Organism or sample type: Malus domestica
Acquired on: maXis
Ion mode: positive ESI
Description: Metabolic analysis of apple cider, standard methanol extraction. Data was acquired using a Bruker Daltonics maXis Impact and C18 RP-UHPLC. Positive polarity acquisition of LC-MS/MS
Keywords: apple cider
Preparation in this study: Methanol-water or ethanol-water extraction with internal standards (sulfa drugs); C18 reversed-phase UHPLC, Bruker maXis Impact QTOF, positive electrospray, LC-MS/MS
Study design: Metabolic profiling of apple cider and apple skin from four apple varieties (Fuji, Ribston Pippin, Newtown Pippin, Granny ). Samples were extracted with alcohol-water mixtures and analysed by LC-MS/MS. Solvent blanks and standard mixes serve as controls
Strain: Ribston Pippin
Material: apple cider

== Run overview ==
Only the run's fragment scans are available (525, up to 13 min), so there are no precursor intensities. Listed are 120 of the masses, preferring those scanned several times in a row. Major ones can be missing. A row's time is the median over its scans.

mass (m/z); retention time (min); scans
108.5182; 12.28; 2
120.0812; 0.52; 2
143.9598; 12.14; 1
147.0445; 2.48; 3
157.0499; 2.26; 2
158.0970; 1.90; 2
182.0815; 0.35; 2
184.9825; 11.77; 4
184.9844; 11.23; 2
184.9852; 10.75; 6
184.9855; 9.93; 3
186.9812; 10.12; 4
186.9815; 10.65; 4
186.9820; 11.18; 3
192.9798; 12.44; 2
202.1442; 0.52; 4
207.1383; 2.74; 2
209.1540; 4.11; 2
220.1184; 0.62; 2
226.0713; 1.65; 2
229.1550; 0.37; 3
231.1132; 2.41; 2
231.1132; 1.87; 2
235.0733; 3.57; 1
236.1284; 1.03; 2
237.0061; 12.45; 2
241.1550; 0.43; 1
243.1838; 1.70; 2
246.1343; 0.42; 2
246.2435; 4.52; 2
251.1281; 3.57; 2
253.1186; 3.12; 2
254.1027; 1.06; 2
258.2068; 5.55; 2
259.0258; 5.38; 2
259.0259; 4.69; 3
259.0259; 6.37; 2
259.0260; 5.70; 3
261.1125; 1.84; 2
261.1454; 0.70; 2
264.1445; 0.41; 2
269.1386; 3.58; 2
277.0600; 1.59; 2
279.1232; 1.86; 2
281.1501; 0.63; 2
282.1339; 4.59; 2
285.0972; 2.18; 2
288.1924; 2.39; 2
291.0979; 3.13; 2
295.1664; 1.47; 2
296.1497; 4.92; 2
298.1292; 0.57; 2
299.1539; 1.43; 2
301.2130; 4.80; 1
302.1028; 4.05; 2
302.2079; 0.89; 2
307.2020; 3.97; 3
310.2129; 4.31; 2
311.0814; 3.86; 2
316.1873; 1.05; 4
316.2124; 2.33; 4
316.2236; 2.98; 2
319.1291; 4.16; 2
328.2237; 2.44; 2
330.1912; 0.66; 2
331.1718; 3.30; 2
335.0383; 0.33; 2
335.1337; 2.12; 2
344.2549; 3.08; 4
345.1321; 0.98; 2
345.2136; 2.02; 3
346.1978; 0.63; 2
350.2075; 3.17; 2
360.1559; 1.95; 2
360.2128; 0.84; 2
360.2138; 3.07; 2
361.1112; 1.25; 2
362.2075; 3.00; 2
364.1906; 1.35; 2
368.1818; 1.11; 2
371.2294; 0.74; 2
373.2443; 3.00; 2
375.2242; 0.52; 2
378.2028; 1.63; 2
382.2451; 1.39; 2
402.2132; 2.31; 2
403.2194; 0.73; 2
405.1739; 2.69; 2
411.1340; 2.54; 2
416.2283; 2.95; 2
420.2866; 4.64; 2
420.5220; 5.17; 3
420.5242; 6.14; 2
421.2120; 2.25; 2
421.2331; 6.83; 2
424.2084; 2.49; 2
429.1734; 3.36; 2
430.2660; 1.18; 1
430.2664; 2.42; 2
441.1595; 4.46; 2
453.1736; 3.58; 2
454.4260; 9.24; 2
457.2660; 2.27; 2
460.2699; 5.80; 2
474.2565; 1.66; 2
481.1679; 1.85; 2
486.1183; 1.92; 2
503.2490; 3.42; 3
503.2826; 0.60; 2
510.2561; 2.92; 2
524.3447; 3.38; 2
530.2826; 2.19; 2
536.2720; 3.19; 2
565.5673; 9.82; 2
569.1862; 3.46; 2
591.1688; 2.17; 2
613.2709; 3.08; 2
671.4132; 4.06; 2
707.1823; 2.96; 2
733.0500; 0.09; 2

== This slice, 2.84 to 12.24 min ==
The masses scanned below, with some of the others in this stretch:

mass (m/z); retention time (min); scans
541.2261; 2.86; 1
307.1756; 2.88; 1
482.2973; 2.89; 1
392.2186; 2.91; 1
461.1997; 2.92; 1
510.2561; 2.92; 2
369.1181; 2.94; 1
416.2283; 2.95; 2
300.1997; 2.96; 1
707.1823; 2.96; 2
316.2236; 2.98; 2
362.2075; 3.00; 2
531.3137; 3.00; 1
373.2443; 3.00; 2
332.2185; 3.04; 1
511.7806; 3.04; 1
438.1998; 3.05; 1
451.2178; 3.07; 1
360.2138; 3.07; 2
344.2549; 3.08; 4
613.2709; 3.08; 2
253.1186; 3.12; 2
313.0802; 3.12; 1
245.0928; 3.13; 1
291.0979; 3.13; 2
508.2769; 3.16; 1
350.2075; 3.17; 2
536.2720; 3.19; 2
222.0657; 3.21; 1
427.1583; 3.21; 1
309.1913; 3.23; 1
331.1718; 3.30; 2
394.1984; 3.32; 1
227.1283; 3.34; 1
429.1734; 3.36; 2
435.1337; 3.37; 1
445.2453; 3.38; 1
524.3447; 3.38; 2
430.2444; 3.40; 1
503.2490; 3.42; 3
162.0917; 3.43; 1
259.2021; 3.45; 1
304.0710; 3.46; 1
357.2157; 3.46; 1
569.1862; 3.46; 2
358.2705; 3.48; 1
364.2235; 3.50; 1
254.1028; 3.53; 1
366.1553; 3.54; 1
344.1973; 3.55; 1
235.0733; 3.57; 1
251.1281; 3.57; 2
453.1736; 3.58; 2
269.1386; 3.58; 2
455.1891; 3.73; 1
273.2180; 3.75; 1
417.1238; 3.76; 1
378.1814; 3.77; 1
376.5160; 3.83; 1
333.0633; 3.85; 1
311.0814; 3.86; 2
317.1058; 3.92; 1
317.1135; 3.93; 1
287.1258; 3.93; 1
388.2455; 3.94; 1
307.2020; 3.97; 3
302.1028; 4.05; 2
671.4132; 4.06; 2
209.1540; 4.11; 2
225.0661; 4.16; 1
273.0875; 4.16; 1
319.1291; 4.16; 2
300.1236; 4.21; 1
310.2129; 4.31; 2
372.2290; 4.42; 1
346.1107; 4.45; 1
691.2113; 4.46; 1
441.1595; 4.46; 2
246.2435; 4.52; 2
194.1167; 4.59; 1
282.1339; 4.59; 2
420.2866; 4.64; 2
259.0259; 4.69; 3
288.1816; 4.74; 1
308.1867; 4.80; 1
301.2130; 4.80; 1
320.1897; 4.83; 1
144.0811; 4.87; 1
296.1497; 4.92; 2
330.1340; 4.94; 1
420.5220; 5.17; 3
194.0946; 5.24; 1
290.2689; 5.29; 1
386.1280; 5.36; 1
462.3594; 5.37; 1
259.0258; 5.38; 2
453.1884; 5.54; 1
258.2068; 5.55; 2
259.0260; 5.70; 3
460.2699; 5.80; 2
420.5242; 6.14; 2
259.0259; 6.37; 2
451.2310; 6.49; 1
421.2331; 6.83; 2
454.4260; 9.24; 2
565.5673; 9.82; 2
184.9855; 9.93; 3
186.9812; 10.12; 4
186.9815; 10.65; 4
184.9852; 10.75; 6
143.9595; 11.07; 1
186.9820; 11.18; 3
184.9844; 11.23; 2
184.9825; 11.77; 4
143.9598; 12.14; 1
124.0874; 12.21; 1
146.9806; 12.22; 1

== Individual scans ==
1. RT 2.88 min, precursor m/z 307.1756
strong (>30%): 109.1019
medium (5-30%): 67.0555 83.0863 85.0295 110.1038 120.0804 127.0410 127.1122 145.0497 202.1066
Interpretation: The ion is C14H27O7+. Confidence 0.98.
Fragment ions: 145.0497: C6H9O4+; 127.1122: C8H15O+; 109.1019: C8H13+; 85.0295: C4H5O2+; 83.0863: C6H11+

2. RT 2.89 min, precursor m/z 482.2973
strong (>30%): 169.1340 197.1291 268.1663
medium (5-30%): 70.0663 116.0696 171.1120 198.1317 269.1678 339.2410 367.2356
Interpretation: C23H40N5O6+; most likely C23H39N5O6 as [M+H]+. No structure assigned. Confidence 0.96. Class: Polypeptides.
Chance of each structure for C23H39N5O6 [M+H]+: CC(NC(=O)C1CCCN1C(=O)C(N)C(C)C)C(=O)NC(C(=O)N1CCCC1C(=O)O)C(C)C (in silico), p=11%; something else, p=89%
Fragment ions: 367.2356: C18H31N4O4+; 339.2410: C17H31N4O3+; 268.1663: C13H22N3O3+; 197.1291: C10H17N2O2+; 169.1340: C9H17N2O+; 70.0663: C4H8N+

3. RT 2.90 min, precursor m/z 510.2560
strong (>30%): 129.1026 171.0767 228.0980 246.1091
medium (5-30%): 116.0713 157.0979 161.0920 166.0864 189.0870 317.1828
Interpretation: C23H36N5O8+; most likely C23H35N5O8 as [M+H]+. No structure assigned. Confidence 0.94. Class: Polypeptides.
Chance of each structure for C23H35N5O8 [M+H]+: CC(C)C(NC(=O)CNC(=O)C(NC(=O)C(N)CO)C(C)O)C(=O)NC(Cc1ccccc1)C(=O)O (in silico), p=15%; something else, p=85%
Fragment ions: 317.1828: C13H25N4O5+; 246.1091: C9H16N3O5+; 228.0980: C9H14N3O4+; 189.0870: C7H13N2O4+; 171.0767: C7H11N2O3+; 166.0864: C9H12NO2+; 161.0920: C6H13N2O3+; 157.0979: C7H13N2O2+; 129.1026: C6H13N2O+; 116.0713: C5H10NO2+

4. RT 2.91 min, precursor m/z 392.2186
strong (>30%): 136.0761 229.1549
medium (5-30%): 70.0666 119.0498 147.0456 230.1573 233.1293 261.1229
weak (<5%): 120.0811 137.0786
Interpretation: Tentatively Tyr-Pro-Ile, CCC(C)C(NC(=O)C1CCCN1C(=O)C(N)Cc1ccc(O)cc1)C(=O)O or a related isomer (C20H29N3O5, [M+H]+). Confidence 0.52.
Chance of each structure for C20H29N3O5 [M+H]+: Tyr-Pro-Ile, CCC(C)C(NC(=O)C1CCCN1C(=O)C(N)Cc1ccc(O)cc1)C(=O)O, p=11%; something else, p=89%
Fragment ions: 233.1293: C13H17N2O2+; 229.1549: C11H21N2O3+; 136.0761: C8H10NO+; 120.0811: C8H10N+; 119.0498: C8H7O+

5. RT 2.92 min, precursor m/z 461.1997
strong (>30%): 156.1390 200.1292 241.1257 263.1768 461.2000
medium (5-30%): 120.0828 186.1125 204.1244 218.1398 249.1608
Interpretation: By mass alone: 156.1390 C9H18NO+.

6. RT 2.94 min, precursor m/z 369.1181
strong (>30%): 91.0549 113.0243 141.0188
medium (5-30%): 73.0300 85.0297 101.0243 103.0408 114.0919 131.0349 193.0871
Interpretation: The ion is C17H21O9+. Confidence 0.98.
Fragment ions: 193.0871: C11H13O3+; 141.0188: C6H5O4+; 131.0349: C5H7O4+; 113.0243: C5H5O3+; 101.0243: C4H5O3+; 91.0549: C7H7+; 85.0297: C4H5O2+

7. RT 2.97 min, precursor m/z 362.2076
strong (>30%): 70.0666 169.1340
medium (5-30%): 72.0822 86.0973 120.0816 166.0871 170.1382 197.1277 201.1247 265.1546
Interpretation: Tentatively Pro-Val-Phe, CC(C)C(NC(=O)C1CCCN1)C(=O)NC(Cc1ccccc1)C(=O)O or a related isomer (C19H27N3O4, [M+H]+). Confidence 0.53.
Fragment ions: 265.1546: C14H21N2O3+ (C5H7NO lost); 201.1247: C9H17N2O3+; 169.1340: C9H17N2O+; 166.0871: C9H12NO2+; 120.0816: C8H10N+; 86.0973: C5H12N+

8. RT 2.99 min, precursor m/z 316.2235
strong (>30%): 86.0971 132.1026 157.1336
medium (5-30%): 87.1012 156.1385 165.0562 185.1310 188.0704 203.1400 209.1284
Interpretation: C15H30N3O4+; most likely C15H29N3O4 as [M+H]+. No structure assigned. Confidence 0.94.
Chance of each structure for C15H29N3O4 [M+H]+: Leu-Ala-Leu, CC(C)CC(N)C(=O)NC(C)C(=O)NC(CC(C)C)C(=O)O, p=13%; something else, p=87%
Fragment ions: 203.1400: C9H19N2O3+; 157.1336: C8H17N2O+; 156.1385: C9H18NO+; 132.1026: C6H14NO2+; 86.0971: C5H12N+

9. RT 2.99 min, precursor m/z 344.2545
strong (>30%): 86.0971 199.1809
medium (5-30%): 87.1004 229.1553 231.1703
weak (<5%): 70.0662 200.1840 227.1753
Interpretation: C17H34N3O4+; most likely C17H33N3O4 as [M+H]+. No structure assigned. Confidence 0.96.
Chance of each structure for C17H33N3O4 [M+H]+: Ile-Ile-Val, CCC(C)C(N)C(=O)NC(C(=O)NC(C(=O)O)C(C)C)C(C)CC, p=18%; Leu-Ile-Val, CCC(C)C(NC(=O)C(N)CC(C)C)C(=O)NC(C(=O)O)C(C)C, p=7%; Ile-Leu-Val, CCC(C)C(N)C(=O)NC(CC(C)C)C(=O)NC(C(=O)O)C(C)C, p=7%; Leu-Leu-Val, CC(C)CC(N)C(=O)NC(CC(C)C)C(=O)NC(C(=O)O)C(C)C, p=5%; something else, p=63%
Fragment ions: 231.1703: C11H23N2O3+; 229.1553: C11H21N2O3+; 227.1753: C12H23N2O2+; 199.1809: C11H23N2O+; 86.0971: C5H12N+

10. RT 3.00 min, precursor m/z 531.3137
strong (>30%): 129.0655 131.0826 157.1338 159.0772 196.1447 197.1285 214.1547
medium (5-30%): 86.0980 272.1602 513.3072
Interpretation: C23H43N6O8+; most likely C23H42N6O8 as [M+H]+. No structure assigned. Confidence 0.93.
Fragment ions: 272.1602: C10H20N6O3+•; 197.1285: C10H17N2O2+; 196.1447: C10H18N3O+; 159.0772: C6H11N2O3+; 157.1338: C8H17N2O+; 131.0826: C5H11N2O2+; 129.0655: C5H9N2O2+

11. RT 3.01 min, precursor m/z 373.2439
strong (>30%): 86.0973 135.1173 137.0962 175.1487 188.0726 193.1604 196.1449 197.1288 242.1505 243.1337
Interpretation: C17H33N4O5+; most likely C17H32N4O5 as [M+H]+. No structure assigned. Confidence 0.91.
Fragment ions: 242.1505: C11H20N3O3+; 197.1288: C10H17N2O2+; 196.1449: C10H18N3O+; 175.1487: C13H19+; 137.0962: C9H13O+; 135.1173: C10H15+; 86.0973: C5H12N+

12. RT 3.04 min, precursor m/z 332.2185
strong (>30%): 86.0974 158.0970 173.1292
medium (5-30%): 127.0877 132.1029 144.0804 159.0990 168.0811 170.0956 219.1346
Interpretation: The ion is C15H30N3O5+. Confidence 0.99.
Fragment ions: 219.1346: C9H19N2O4+; 173.1292: C8H17N2O2+; 168.0811: C12H10N+; 158.0970: C11H12N+; 144.0804: C10H10N+; 132.1029: C6H14NO2+; 127.0877: C6H11N2O+; 86.0974: C5H12N+

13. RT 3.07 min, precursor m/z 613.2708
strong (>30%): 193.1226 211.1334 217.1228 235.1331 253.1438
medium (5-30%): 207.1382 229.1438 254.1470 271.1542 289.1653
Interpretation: The ion is C26H45O16+. Confidence 0.97. Class: Fatty Acyls.
Fragment ions: 289.1653: C14H25O6+; 271.1542: C14H23O5+; 253.1438: C14H21O4+; 235.1331: C14H19O3+; 229.1438: C12H21O4+; 217.1228: C14H17O2+; 211.1334: C12H19O3+; 207.1382: C13H19O2+; 193.1226: C12H17O2+

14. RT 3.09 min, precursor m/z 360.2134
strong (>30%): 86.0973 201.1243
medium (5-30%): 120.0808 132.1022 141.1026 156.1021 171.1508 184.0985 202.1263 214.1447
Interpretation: C16H30N3O6+; most likely C16H29N3O6 as [M+H]+. No structure assigned. Confidence 0.94.
Fragment ions: 214.1447: C11H20NO3+; 201.1243: C9H17N2O3+; 156.1021: C8H14NO2+; 141.1026: C7H13N2O+; 132.1022: C6H14NO2+; 120.0808: C8H10N+; 86.0973: C5H12N+

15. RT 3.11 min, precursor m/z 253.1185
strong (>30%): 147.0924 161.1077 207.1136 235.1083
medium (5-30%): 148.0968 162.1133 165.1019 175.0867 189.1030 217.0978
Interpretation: C12H17N2O4+; most likely C12H16N2O4 as [M+H]+. No structure assigned. Confidence 1.00. Class: Diazines.
Chance of each structure for C12H16N2O4 [M+H]+: 3-ethyl-2,5-pyrazinedipropanoic acid, CCc1nc(CCC(=O)O)cnc1CCC(=O)O, p=43%; Cc1nc(CCC(=O)O)c(C)nc1CCC(=O)O, p=11%; O=C(O)CCCc1cnc(CCCC(=O)O)cn1 (in silico), p=3%; something else, p=43%
Fragment ions: 235.1083: C12H15N2O3+ (H2O lost); 217.0978: C12H13N2O2+ (2 H2O lost); 207.1136: C11H15N2O2+ (CH2O2 lost); 189.1030: C11H13N2O+ (CH2O2 + H2O lost); 175.0867: C10H11N2O+ (C2H6O3 lost); 165.1019: C9H13N2O+ (C3H4O3 lost); 161.1077: C10H13N2+ (C2H4O4 lost); 147.0924: C9H11N2+

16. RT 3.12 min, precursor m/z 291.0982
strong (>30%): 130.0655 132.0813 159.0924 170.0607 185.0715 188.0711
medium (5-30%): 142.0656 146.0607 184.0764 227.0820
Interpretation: Tentatively Malonyltryptophan, O=C(O)CC(=O)NC(Cc1c[nH]c2ccccc12)C(=O)O (C14H14N2O5, [M+H]+). Confidence 0.67. Class: Carboxylic acids and derivatives.
Chance of each structure for C14H14N2O5 [M+H]+: Malonyltryptophan, O=C(O)CC(=O)NC(Cc1c[nH]c2ccccc12)C(=O)O, p=67%; something else, p=33%
Fragment ions: 227.0820: C13H11N2O2+ (CH2O2 + H2O lost); 188.0711: C11H10NO2+; 185.0715: C11H9N2O+; 184.0764: C12H10NO+; 170.0607: C11H8NO+; 159.0924: C10H11N2+; 146.0607: C9H8NO+; 142.0656: C10H8N+; 132.0813: C9H10N+; 130.0655: C9H8N+

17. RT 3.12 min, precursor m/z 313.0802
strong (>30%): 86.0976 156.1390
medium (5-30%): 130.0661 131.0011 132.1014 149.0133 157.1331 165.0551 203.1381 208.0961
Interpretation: Elutes with scan 16, and together they fit one molecule, C14H14N2O5, as [M+H]+ there and [M+Na]+ here. That would make the ion C14H14N2NaO5+.

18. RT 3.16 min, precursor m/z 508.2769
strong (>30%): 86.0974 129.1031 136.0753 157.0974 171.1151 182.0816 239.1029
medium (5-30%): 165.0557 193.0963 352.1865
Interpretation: C24H38N5O7+; most likely C24H37N5O7 as [M+H]+. No structure assigned. Confidence 0.96. Class: Polypeptides.
Fragment ions: 239.1029: C11H15N2O4+; 193.0963: C8H11N5O+•; 182.0816: C9H12NO3+; 165.0557: C9H9O3+; 157.0974: C7H13N2O2+; 136.0753: C8H10NO+; 129.1031: C6H13N2O+; 86.0974: C5H12N+

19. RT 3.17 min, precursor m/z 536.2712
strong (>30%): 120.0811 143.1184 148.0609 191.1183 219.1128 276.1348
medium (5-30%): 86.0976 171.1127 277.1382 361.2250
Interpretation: C25H38N5O8+; most likely C25H37N5O8 as [M+H]+. No structure assigned. Confidence 1.00. Class: Polypeptides.
Chance of each structure for C25H37N5O8 [M+H]+: CC(C)CC(NC(=O)CNC(=O)C(Cc1ccccc1)NC(=O)C(C)N)C(=O)NC(CCC(=O)O)C(=O)O (in silico), p=6%; CCC(C)C(NC(=O)CNC(=O)C(Cc1ccccc1)NC(=O)C(C)N)C(=O)NC(CCC(=O)O)C(=O)O (in silico), p=5%; something else, p=89%
Fragment ions: 361.2250: C19H29N4O3+; 276.1348: C14H18N3O3+; 219.1128: C12H15N2O2+; 191.1183: C11H15N2O+; 171.1127: C8H15N2O2+; 148.0609: C5H10NO4+; 143.1184: C7H15N2O+; 120.0811: C8H10N+; 86.0976: C5H12N+

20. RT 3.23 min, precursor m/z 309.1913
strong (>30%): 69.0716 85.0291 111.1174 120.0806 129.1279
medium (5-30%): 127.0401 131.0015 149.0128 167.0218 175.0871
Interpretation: Losses from the precursor: C6H12O6 to 129.1279. By mass alone: 129.1279 C8H17O+, 120.0806 C8H10N+, 111.1174 C8H15+, 85.0291 C4H5O2+.

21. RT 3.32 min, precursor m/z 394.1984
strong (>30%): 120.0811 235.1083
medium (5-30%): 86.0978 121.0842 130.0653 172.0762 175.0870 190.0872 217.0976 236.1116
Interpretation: C19H28N3O6+; most likely C19H27N3O6 as [M+H]+. No structure assigned. Confidence 0.98. Class: Polypeptides.
Fragment ions: 235.1083: C12H15N2O3+; 217.0976: C12H13N2O2+; 190.0872: C11H12NO2+; 175.0870: C10H11N2O+; 172.0762: C11H10NO+; 130.0653: C9H8N+; 120.0811: C8H10N+

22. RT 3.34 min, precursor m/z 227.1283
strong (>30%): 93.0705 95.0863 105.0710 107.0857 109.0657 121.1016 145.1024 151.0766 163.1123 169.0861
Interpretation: C12H19O4+; most likely C12H18O4 as [M+H]+. No structure assigned. Confidence 0.88.
Fragment ions: 169.0861: C9H13O3+ (C3H6O lost); 163.1123: C11H15O+ (CH2O2 + H2O lost); 151.0766: C9H11O2+ (C3H8O2 lost); 145.1024: C11H13+; 121.1016: C9H13+; 109.0657: C7H9O+; 107.0857: C8H11+; 105.0710: C8H9+; 95.0863: C7H11+; 93.0705: C7H9+

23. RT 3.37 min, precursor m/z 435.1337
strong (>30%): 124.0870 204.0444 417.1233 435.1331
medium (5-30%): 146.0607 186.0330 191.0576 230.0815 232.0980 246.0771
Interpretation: C19H23N4O6S+; most likely C19H22N4O6S as [M+H]+. No structure assigned. Confidence 0.94. Class: Benzene and substituted derivatives.
Fragment ions: 435.1331: precursor; 417.1233: C19H21N4O5S+ (H2O lost); 232.0980: C13H14NO3+; 191.0576: C8H7N4O2+; 186.0330: C6H8N3O2S+; 146.0607: C9H8NO+; 124.0870: C6H10N3+

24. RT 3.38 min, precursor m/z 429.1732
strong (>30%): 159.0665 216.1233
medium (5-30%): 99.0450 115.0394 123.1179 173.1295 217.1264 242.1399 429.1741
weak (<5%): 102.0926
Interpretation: The ion is C18H30NaO10+. This scan alone may not settle the call. Much of the strong signal is not assigned to this ion.

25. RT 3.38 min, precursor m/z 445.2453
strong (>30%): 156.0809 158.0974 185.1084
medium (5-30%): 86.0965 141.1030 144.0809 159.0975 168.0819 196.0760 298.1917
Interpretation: C23H33N4O5+; most likely C23H32N4O5 as [M+H]+. No structure assigned. Confidence 0.79.
Chance of each structure for C23H32N4O5 [M+H]+: CC(C)CC(NC(=O)C1Cc2c([nH]c3ccccc23)C(C)N1)C(=O)NC(C(=O)O)C(C)O (in silico), p=11%; something else, p=89%
Fragment ions: 298.1917: C18H24N3O+; 196.0760: C13H10NO+; 185.1084: C12H13N2+; 168.0819: C12H10N+; 158.0974: C11H12N+; 156.0809: C11H10N+; 144.0809: C10H10N+; 141.1030: C7H13N2O+; 86.0965: C5H12N+

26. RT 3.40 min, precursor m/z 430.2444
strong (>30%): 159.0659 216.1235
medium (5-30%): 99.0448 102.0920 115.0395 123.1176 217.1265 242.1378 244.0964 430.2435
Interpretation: Likely COC(=O)CCC(=O)OCCN1C(C)(C)CC(OC(=O)CCC(=O)OC)CC1(C)C (C21H35NO8, [M+H]+). Confidence 0.77.
Chance of each structure for C21H35NO8 [M+H]+: COC(=O)CCC(=O)OCCN1C(C)(C)CC(OC(=O)CCC(=O)OC)CC1(C)C, p=77%; something else, p=23%
Fragment ions: 430.2435: precursor; 216.1235: C10H18NO4+; 159.0659: C7H11O4+ (*CCOC(=O)CCC(=O)OC); 123.1176: C9H15+; 115.0395: C5H7O3+ (*C(=O)CCC(=O)OC); 102.0920: C5H12NO+; 99.0448: C5H7O2+

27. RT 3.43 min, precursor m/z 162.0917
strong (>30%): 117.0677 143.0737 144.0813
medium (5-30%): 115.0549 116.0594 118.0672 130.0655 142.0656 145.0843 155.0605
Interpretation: Likely Indole-3-ethanol, OCCc1c[nH]c2ccccc12 (C10H11NO, [M+H]+). Confidence 0.77. Class: Indoles and derivatives.
Chance of each structure for C10H11NO [M+H]+: Indole-3-ethanol, OCCc1c[nH]c2ccccc12, p=77%; something else, p=23%
Fragment ions: 144.0813: C10H10N+ (H2O lost); 143.0737: C10H9N+•; 130.0655: C9H8N+ indolylmethyl (quinolinium); 115.0549: C9H7+ (CH5NO lost)

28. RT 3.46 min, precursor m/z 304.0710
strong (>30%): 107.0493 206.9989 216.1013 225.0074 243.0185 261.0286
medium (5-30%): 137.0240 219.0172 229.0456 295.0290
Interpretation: Likely calcium adduct ion: CaC10H18NO7+. Confidence 0.62.

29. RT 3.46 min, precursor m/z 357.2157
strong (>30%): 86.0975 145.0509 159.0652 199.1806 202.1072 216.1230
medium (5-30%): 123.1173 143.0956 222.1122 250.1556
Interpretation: By mass alone: 123.1173 C9H15+.

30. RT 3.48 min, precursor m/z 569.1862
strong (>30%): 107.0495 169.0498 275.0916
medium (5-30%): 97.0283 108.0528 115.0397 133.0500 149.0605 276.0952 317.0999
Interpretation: C26H33O14+; most likely C26H32O14 as [M+H]+. No structure assigned. Confidence 1.00. Class: Flavonoids.
Fragment ions: 275.0916: C15H15O5+; 169.0498: C8H9O4+; 149.0605: C9H9O2+; 133.0500: C5H9O4+; 115.0397: C5H7O3+; 107.0495: C7H7O+; 97.0283: C5H5O2+

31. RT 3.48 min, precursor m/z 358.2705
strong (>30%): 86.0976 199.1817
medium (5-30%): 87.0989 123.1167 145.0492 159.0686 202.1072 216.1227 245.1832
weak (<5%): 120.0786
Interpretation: Tentatively Leu-Leu-Ile, CCC(C)C(NC(=O)C(CC(C)C)NC(=O)C(N)CC(C)C)C(=O)O or a related isomer (C18H35N3O4, [M+H]+). Confidence 0.51.
Fragment ions: 202.1072: C9H16NO4+; 199.1817: C11H23N2O+; 145.0492: C6H9O4+; 123.1167: C9H15+; 86.0976: C5H12N+

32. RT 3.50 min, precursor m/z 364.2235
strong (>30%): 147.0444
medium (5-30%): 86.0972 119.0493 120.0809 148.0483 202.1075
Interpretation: C19H30N3O4+; most likely C19H29N3O4 as [M+H]+. No structure assigned. Confidence 0.72.
Fragment ions: 202.1075: C9H16NO4+; 147.0444: C9H7O2+; 120.0809: C8H10N+; 119.0493: C8H7O+; 86.0972: C5H12N+

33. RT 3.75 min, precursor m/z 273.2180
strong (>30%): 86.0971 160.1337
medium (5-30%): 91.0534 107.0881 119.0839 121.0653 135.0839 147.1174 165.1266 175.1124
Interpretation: C14H29N2O3+; most likely C14H28N2O3 as [M+H]+. No structure assigned. This scan alone may not settle the call. Confidence 0.91.
Fragment ions: 160.1337: C8H18NO2+; 147.1174: C11H15+; 121.0653: C8H9O+; 86.0971: C5H12N+

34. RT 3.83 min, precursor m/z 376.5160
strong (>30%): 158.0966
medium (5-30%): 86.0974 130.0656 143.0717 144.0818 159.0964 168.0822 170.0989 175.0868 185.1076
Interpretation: By mass alone: 158.0966 C11H12N+, 144.0818 C10H10N+, 130.0656 C9H8N+, 86.0974 C5H12N+.

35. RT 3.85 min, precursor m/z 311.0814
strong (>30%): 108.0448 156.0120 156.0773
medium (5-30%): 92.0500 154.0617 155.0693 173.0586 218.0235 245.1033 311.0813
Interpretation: Likely Sulfadimethoxine, COc1cc(NS(=O)(=O)c2ccc(N)cc2)nc(OC)n1 (C12H14N4O4S, [M+H]+). Confidence 0.79.
Chance of each structure for C12H14N4O4S [M+H]+: Sulfadimethoxine, COc1cc(NS(=O)(=O)c2ccc(N)cc2)nc(OC)n1, p=79%; sulphamoprine, COc1cc(OC)nc(NS(=O)(=O)c2ccc(N)cc2)n1, p=9%; Sulfadoxine, COc1ncnc(NS(=O)(=O)c2ccc(N)cc2)c1OC, p=5%; something else, p=7%
Fragment ions: 311.0813: precursor; 245.1033: C12H13N4O2+ (H2O2S lost); 218.0235: C6H8N3O4S+ (*S(=O)(=O)Nc1cc(OC)nc(OC)n1); 156.0773: C6H10N3O2+ (*Nc1cc(OC)nc(OC)n1); 156.0120: C6H6NO2S+ (*S(=O)(=O)c1ccc(N)cc1); 154.0617: C6H8N3O2+ (*Nc1cc(OC)nc(OC)n1); 108.0448: C6H6NO+; 92.0500: C6H6N+ (*c1ccc(N)cc1)

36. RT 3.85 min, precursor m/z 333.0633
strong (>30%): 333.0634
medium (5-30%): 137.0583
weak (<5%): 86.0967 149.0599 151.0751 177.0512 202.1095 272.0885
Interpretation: Elutes with scan 35, and together they fit one molecule, C12H14N4O4S, as [M+H]+ there and [M+Na]+ here. Going by this scan only: Tentatively Sulfadoxine, COc1ncnc(NS(=O)(=O)c2ccc(N)cc2)c1OC (C12H14N4O4S, [M+Na]+). Confidence 0.60.
Chance of each structure for C12H14N4O4S [M+Na]+: Sulfadoxine, COc1ncnc(NS(=O)(=O)c2ccc(N)cc2)c1OC, p=60%; something else, p=40%
Fragment ions: 333.0634: precursor; 272.0885: C11H13N4NaO3+•; 177.0512: C6H8N3NaO2+•; 151.0751: C9H11O2+; 149.0599: C9H9O2+; 137.0583: C6H10NaO2+

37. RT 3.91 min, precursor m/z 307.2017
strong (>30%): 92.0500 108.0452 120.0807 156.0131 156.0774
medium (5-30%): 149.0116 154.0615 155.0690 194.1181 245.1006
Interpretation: The ion is C17H27N2O3+. This scan alone may not settle the call.

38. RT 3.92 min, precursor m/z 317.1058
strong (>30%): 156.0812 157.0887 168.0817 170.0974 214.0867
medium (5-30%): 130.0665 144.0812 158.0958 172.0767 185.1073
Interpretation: Likely calcium adduct ion: CaC14H19N3O3+. Confidence 0.57.

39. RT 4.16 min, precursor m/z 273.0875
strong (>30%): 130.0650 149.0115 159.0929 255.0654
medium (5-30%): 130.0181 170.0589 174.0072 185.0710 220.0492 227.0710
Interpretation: By mass alone: 159.0929 C10H11N2+, 130.0650 C9H8N+.

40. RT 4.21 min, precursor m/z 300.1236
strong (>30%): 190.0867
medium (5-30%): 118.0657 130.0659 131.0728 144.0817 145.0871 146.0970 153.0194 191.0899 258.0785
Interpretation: C17H18NO4+; most likely C17H17NO4 as [M+H]+. No structure assigned. Confidence 0.73.
Fragment ions: 190.0867: C11H12NO2+; 153.0194: C7H5O4+; 146.0970: C10H12N+; 144.0817: C10H10N+; 130.0659: C9H8N+; 118.0657: C8H8N+

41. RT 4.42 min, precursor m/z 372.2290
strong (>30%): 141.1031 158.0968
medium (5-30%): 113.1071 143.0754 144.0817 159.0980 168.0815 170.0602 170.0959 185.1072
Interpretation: C21H30N3O3+; most likely C21H29N3O3 as [M+H]+. No structure assigned. Confidence 0.99.
Fragment ions: 185.1072: C12H13N2+; 170.0602: C11H8NO+; 168.0815: C12H10N+; 158.0968: C11H12N+; 144.0817: C10H10N+; 141.1031: C7H13N2O+; 113.1071: C6H13N2+

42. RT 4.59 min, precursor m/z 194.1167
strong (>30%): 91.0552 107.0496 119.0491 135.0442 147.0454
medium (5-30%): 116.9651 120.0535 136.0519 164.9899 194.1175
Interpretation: Ion formula probably C11H16NO2+. Confidence 0.87.
Fragment ions: 194.1175: precursor; 135.0442: C8H7O2+ (C3H9N lost); 119.0491: C8H7O+ (C3H9NO lost); 107.0496: C7H7O+ (C4H9NO lost); 91.0552: C7H7+

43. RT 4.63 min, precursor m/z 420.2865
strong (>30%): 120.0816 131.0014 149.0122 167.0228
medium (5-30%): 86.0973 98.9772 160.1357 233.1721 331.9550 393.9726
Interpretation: C23H38N3O4+; most likely C23H37N3O4 as [M+H]+. No structure assigned. Confidence 0.90.
Fragment ions: 167.0228: C7H5NO4+•; 120.0816: C8H10N+; 86.0973: C5H12N+

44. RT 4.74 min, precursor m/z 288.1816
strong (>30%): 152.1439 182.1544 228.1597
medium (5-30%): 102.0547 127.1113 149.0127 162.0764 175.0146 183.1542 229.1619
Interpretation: C14H26NO5+; most likely C14H25NO5 as [M+H]+. No structure assigned. Confidence 0.99. Class: Carboxylic acids and derivatives.
Fragment ions: 228.1597: C12H22NO3+ (C2H4O2 lost); 182.1544: C11H20NO+; 162.0764: C6H12NO4+; 152.1439: C10H18N+; 127.1113: C8H15O+; 102.0547: C4H8NO2+

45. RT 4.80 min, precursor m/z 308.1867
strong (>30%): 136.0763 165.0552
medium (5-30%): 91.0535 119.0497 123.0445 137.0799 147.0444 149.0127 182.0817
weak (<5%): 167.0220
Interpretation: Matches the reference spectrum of Tyr-C8:0. Formula C17H25NO4, ion [M+H]+, structure CCCCCCCC(=O)NC(Cc1ccc(O)cc1)C(=O)O.
Fragment ions: 182.0817: C9H12NO3+ (*NC(Cc1ccc(O)cc1)C(=O)O); 165.0552: C9H9O3+ (*C(Cc1ccc(O)cc1)C(=O)O); 147.0444: C9H7O2+; 136.0763: C8H10NO+ tyrosine immonium; 123.0445: C7H7O2+; 119.0497: C8H7O+

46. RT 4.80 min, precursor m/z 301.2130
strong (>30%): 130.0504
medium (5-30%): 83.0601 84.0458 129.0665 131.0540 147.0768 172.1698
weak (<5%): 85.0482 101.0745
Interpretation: Putatively Gln-C10:0 (C15H28N2O4, [M+H]+): CCCCCCCCCC(=O)NC(CCC(N)=O)C(=O)O Regioisomers cannot be ruled out by MS2.
Fragment ions: 172.1698: C10H22NO+ (*NC(=O)CCCCCCCCC); 147.0768: C5H11N2O3+ (*NC(CCC(N)=O)C(=O)O); 130.0504: C5H8NO3+ (*C(CCC(N)=O)C(=O)O); 129.0665: C5H9N2O2+; 83.0601: C4H7N2+

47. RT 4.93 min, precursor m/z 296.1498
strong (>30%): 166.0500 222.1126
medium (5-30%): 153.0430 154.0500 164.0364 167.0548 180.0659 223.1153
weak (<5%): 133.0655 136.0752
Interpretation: C15H22NO5+; most likely C15H21NO5 as [M+H]+. No structure assigned. Confidence 0.96. Class: Carboxylic acids and derivatives.
Fragment ions: 222.1126: C12H16NO3+ (C3H6O2 lost); 180.0659: C9H10NO3+; 166.0500: C8H8NO3+; 154.0500: C7H8NO3+

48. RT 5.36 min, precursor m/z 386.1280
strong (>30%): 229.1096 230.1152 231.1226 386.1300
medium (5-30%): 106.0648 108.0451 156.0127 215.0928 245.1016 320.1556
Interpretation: C18H20N5O3S+; most likely C18H19N5O3S as [M+H]+. No structure assigned. Confidence 0.98. Class: Benzene and substituted derivatives.
Chance of each structure for C18H19N5O3S [M+H]+: Nc1ccc(S(=O)(=O)Nc2nc3ccccc3nc2N2CCOCC2)cc1, p=11%; something else, p=89%
Fragment ions: 386.1300: precursor; 229.1096: C12H13N4O+; 215.0928: C11H11N4O+; 156.0127: C6H6NO2S+; 108.0451: C6H6NO+; 106.0648: C7H8N+

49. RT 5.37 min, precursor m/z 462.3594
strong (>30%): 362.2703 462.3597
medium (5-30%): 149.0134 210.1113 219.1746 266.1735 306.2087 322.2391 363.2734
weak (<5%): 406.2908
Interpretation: C28H48NO4+; most likely C28H47NO4 as [M+H]+. No structure assigned. Confidence 0.97.
Chance of each structure for C28H47NO4 [M+H]+: CC(C)(C)c1cc(CCC(=O)OCCN2C(C)(C)CC(O)CC2(C)C)cc(C(C)(C)C)c1O (in silico), p=18%; CC(C)(C)c1cc(CCC(=O)OC2CC(C)(C)N(CCO)C(C)(C)C2)cc(C(C)(C)C)c1O, p=6%; CCCCc1cc(CCC(=O)OCCN2C(C)(C)CC(O)CC2(C)C)cc(CCCC)c1O, p=5%; something else, p=71%
Fragment ions: 462.3597: precursor; 362.2703: C22H36NO3+; 322.2391: C19H32NO3+; 306.2087: C18H28NO3+; 219.1746: C15H23O+

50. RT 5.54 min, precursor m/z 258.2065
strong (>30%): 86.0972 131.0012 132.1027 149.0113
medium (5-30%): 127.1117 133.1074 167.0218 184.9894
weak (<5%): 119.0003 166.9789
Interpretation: C14H28NO3+; most likely C14H27NO3 as [M+H]+. No structure assigned. Confidence 0.99. Class: Carboxylic acids and derivatives.
Fragment ions: 132.1027: C6H14NO2+; 127.1117: C8H15O+; 86.0972: C5H12N+

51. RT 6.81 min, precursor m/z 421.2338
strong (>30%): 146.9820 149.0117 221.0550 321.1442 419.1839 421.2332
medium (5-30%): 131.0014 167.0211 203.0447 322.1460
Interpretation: C18H39NaO7P+; most likely C18H39O7P as [M+Na]+. No structure assigned. Confidence 0.93.
Chance of each structure for C18H39O7P [M+Na]+: Tri(butoxyethyl)phosphate, CCCCOCCOP(=O)(OCCOCCCC)OCCOCCCC, p=16%; something else, p=84%
Fragment ions: 421.2332: precursor; 321.1442: C12H27NaO6P+; 221.0550: C6H15NaO5P+; 203.0447: C6H13NaO4P+; 146.9820: C2H5NaO4P+

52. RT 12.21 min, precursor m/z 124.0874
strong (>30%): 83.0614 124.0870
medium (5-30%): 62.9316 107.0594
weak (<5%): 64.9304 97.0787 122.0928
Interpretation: The ion is C6H10N3+. Confidence 1.00. Class: Diazines.
Fragment ions: 124.0870: precursor; 83.0614: C4H7N2+ (C2H3N lost)

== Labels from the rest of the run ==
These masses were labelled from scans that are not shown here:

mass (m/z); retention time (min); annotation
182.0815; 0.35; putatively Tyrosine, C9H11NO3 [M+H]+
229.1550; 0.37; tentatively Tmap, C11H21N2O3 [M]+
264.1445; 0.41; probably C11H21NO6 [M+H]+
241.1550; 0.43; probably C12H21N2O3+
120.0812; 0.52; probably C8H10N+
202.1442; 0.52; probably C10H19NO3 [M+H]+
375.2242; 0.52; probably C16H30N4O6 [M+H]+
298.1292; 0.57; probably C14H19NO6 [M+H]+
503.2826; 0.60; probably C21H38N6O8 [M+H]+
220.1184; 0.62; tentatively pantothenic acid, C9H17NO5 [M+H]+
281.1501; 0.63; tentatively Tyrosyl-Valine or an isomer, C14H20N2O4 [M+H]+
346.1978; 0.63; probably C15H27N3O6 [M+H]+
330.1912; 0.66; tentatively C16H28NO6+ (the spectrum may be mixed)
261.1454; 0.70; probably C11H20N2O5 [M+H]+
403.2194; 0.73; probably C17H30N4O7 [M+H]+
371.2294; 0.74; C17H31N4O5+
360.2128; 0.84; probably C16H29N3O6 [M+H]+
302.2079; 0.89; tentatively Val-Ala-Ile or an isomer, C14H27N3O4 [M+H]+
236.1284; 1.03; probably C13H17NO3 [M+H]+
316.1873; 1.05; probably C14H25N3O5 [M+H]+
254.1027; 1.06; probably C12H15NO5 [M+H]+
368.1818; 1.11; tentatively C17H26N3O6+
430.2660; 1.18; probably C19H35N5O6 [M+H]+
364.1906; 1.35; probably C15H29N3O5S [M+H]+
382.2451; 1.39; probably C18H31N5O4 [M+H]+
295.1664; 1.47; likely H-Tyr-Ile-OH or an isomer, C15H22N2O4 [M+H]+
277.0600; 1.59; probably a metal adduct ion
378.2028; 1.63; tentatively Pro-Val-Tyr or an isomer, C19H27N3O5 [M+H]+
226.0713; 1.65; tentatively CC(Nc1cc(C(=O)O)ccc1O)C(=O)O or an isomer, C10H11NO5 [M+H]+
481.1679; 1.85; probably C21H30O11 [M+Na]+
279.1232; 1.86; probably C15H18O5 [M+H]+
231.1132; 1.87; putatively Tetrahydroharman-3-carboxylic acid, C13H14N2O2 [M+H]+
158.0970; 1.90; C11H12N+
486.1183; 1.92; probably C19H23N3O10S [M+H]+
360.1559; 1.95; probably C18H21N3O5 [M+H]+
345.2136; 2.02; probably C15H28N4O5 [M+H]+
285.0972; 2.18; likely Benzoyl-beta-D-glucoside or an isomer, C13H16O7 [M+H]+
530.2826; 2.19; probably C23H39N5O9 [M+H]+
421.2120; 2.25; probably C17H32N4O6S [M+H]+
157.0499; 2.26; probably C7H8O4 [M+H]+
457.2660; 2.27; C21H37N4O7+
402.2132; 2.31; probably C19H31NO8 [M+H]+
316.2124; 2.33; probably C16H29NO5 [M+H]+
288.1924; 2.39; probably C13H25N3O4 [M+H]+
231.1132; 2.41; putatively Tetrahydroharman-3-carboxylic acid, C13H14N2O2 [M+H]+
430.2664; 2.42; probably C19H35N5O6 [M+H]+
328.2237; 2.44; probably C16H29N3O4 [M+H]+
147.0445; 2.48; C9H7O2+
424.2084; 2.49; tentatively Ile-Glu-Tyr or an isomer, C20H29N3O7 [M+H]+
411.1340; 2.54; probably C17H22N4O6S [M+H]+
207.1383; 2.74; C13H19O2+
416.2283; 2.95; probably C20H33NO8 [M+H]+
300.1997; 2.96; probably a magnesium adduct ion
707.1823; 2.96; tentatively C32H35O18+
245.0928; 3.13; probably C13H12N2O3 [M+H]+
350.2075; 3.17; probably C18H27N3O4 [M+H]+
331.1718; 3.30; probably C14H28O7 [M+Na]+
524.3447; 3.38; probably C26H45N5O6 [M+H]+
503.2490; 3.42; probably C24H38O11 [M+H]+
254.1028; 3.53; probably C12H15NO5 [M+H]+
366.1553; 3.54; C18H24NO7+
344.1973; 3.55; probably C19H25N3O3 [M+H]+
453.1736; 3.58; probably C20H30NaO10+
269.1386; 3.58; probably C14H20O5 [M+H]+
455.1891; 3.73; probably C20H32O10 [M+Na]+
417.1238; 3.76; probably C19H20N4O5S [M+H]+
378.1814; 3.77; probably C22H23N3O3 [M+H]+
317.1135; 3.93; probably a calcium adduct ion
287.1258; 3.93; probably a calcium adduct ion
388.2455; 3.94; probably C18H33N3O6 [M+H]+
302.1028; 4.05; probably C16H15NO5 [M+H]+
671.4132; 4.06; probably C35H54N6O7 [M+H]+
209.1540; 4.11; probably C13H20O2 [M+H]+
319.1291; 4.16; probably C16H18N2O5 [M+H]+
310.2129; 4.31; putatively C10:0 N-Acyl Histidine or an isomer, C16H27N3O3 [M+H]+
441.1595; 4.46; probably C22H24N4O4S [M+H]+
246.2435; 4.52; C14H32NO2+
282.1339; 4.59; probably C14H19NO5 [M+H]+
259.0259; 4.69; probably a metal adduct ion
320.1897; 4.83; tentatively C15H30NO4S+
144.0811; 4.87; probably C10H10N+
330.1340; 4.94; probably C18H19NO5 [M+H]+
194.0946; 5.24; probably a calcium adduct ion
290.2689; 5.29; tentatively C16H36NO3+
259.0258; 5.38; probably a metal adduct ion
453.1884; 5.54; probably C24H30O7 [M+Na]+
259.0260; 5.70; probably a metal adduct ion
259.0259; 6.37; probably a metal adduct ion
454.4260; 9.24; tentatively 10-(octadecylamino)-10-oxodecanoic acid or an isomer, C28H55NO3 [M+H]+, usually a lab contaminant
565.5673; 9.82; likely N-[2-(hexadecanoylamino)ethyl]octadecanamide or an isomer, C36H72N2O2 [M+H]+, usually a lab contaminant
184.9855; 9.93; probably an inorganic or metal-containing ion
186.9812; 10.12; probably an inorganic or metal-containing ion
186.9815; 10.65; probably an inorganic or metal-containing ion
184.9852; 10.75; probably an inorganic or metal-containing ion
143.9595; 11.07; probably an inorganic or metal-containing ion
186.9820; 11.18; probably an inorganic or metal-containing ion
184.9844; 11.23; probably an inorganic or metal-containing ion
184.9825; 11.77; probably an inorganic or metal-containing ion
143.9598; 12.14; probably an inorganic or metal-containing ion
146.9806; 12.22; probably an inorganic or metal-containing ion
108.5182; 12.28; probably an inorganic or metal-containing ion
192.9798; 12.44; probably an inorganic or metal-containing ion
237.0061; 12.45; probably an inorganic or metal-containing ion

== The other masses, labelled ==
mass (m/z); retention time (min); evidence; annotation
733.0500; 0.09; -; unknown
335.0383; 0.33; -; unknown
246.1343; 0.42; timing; probably [M+H-H2O]+ of the molecule that gives 264.1445 (C11H21NO6)
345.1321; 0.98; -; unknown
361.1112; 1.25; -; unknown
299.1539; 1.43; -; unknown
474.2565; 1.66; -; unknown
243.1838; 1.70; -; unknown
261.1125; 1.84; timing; probably [M+H-H2O]+ of the molecule that gives 279.1232 (C15H18O5)
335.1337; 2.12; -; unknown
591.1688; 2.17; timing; probably [2M+Na]+ of the molecule that gives 285.0972 (likely Benzoyl-beta-D-glucoside or an isomer)
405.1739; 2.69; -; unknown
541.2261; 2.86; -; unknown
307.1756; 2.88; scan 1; C14H27O7+
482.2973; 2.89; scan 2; probably C23H39N5O6 [M+H]+
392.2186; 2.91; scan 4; tentatively Tyr-Pro-Ile or an isomer, C20H29N3O5 [M+H]+
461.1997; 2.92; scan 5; unknown
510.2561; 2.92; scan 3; probably C23H35N5O8 [M+H]+
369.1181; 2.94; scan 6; C17H21O9+
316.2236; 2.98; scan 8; probably C15H29N3O4 [M+H]+
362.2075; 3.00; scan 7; tentatively Pro-Val-Phe or an isomer, C19H27N3O4 [M+H]+
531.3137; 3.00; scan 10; probably C23H42N6O8 [M+H]+
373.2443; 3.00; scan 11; probably C17H32N4O5 [M+H]+
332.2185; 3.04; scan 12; C15H30N3O5+
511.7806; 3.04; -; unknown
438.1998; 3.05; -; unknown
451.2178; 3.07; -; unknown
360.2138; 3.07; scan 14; probably C16H29N3O6 [M+H]+
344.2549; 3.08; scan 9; probably C17H33N3O4 [M+H]+
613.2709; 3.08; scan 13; C26H45O16+
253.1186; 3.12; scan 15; probably C12H16N2O4 [M+H]+
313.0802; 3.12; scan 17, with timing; probably [M+Na]+ of the molecule that gives 291.0979 (tentatively Malonyltryptophan)
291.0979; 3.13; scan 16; tentatively Malonyltryptophan, C14H14N2O5 [M+H]+
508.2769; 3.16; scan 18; probably C24H37N5O7 [M+H]+
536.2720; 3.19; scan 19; probably C25H37N5O8 [M+H]+
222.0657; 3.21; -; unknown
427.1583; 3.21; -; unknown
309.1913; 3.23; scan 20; unknown
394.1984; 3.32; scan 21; probably C19H27N3O6 [M+H]+
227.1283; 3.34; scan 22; probably C12H18O4 [M+H]+
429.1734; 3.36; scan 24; probably C18H30NaO10+ (the spectrum may be mixed)
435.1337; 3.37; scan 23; probably C19H22N4O6S [M+H]+
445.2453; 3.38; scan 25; probably C23H32N4O5 [M+H]+
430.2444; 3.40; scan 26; likely COC(=O)CCC(=O)OCCN1C(C)(C)CC(OC(=O)CCC(=O)OC)CC1(C)C, C21H35NO8 [M+H]+, usually a lab contaminant
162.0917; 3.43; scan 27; likely Indole-3-ethanol, C10H11NO [M+H]+
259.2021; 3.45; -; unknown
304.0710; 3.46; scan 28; probably a calcium adduct ion
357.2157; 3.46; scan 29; unknown
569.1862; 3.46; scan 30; probably C26H32O14 [M+H]+
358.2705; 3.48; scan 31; tentatively Leu-Leu-Ile or an isomer, C18H35N3O4 [M+H]+
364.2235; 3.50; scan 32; probably C19H29N3O4 [M+H]+
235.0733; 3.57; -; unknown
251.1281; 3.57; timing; probably [M+H-H2O]+ of the molecule that gives 269.1386 (C14H20O5)
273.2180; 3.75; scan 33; probably C14H28N2O3 [M+H]+
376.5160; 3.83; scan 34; unknown
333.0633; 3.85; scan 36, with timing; tentatively Sulfadoxine, C12H14N4O4S [M+Na]+, often an added standard, though it may just be [M+Na]+ of the molecule that gives 311.0814 (likely Sulfadimethoxine), often an added standard
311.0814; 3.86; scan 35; likely Sulfadimethoxine, C12H14N4O4S [M+H]+, often an added standard
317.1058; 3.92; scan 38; probably a calcium adduct ion
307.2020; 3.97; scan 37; probably C17H27N2O3+
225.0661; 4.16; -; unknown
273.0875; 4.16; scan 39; unknown
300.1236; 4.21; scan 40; probably C17H17NO4 [M+H]+
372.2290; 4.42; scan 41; probably C21H29N3O3 [M+H]+
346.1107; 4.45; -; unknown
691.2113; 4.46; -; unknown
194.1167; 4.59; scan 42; tentatively C11H16NO2+
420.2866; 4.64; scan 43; probably C23H37N3O4 [M+H]+
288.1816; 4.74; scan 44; probably C14H25NO5 [M+H]+
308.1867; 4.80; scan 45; putatively Tyr-C8:0, C17H25NO4 [M+H]+
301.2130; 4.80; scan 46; putatively Gln-C10:0, C15H28N2O4 [M+H]+
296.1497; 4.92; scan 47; probably C15H21NO5 [M+H]+
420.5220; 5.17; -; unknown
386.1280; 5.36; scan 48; probably C18H19N5O3S [M+H]+
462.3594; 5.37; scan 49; probably C28H47NO4 [M+H]+
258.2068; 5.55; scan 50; probably C14H27NO3 [M+H]+
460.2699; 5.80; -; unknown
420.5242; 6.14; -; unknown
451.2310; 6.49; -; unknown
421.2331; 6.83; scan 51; probably C18H39O7P [M+Na]+
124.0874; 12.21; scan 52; C6H10N3+

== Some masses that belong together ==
- At 0.41 min, 2 masses probably come from one molecule, C11H21NO6: 264.1445 [M+H]+ and 246.1343 [M+H-H2O]+.
- At 1.86 min, 2 masses probably come from one molecule, C15H18O5: 279.1232 [M+H]+ and 261.1125 [M+H-H2O]+.
- At 2.18 min, 2 masses probably come from one molecule, likely Benzoyl-beta-D-glucoside or an isomer (C13H16O7): 285.0972 [M+H]+ and 591.1688 [2M+Na]+.
- At 3.13 min, 2 masses probably come from one molecule, tentatively Malonyltryptophan (C14H14N2O5): 291.0979 [M+H]+ and 313.0802 [M+Na]+.
- At 3.58 min, 2 masses probably come from one molecule, C14H20O5: 269.1386 [M+H]+ and 251.1281 [M+H-H2O]+.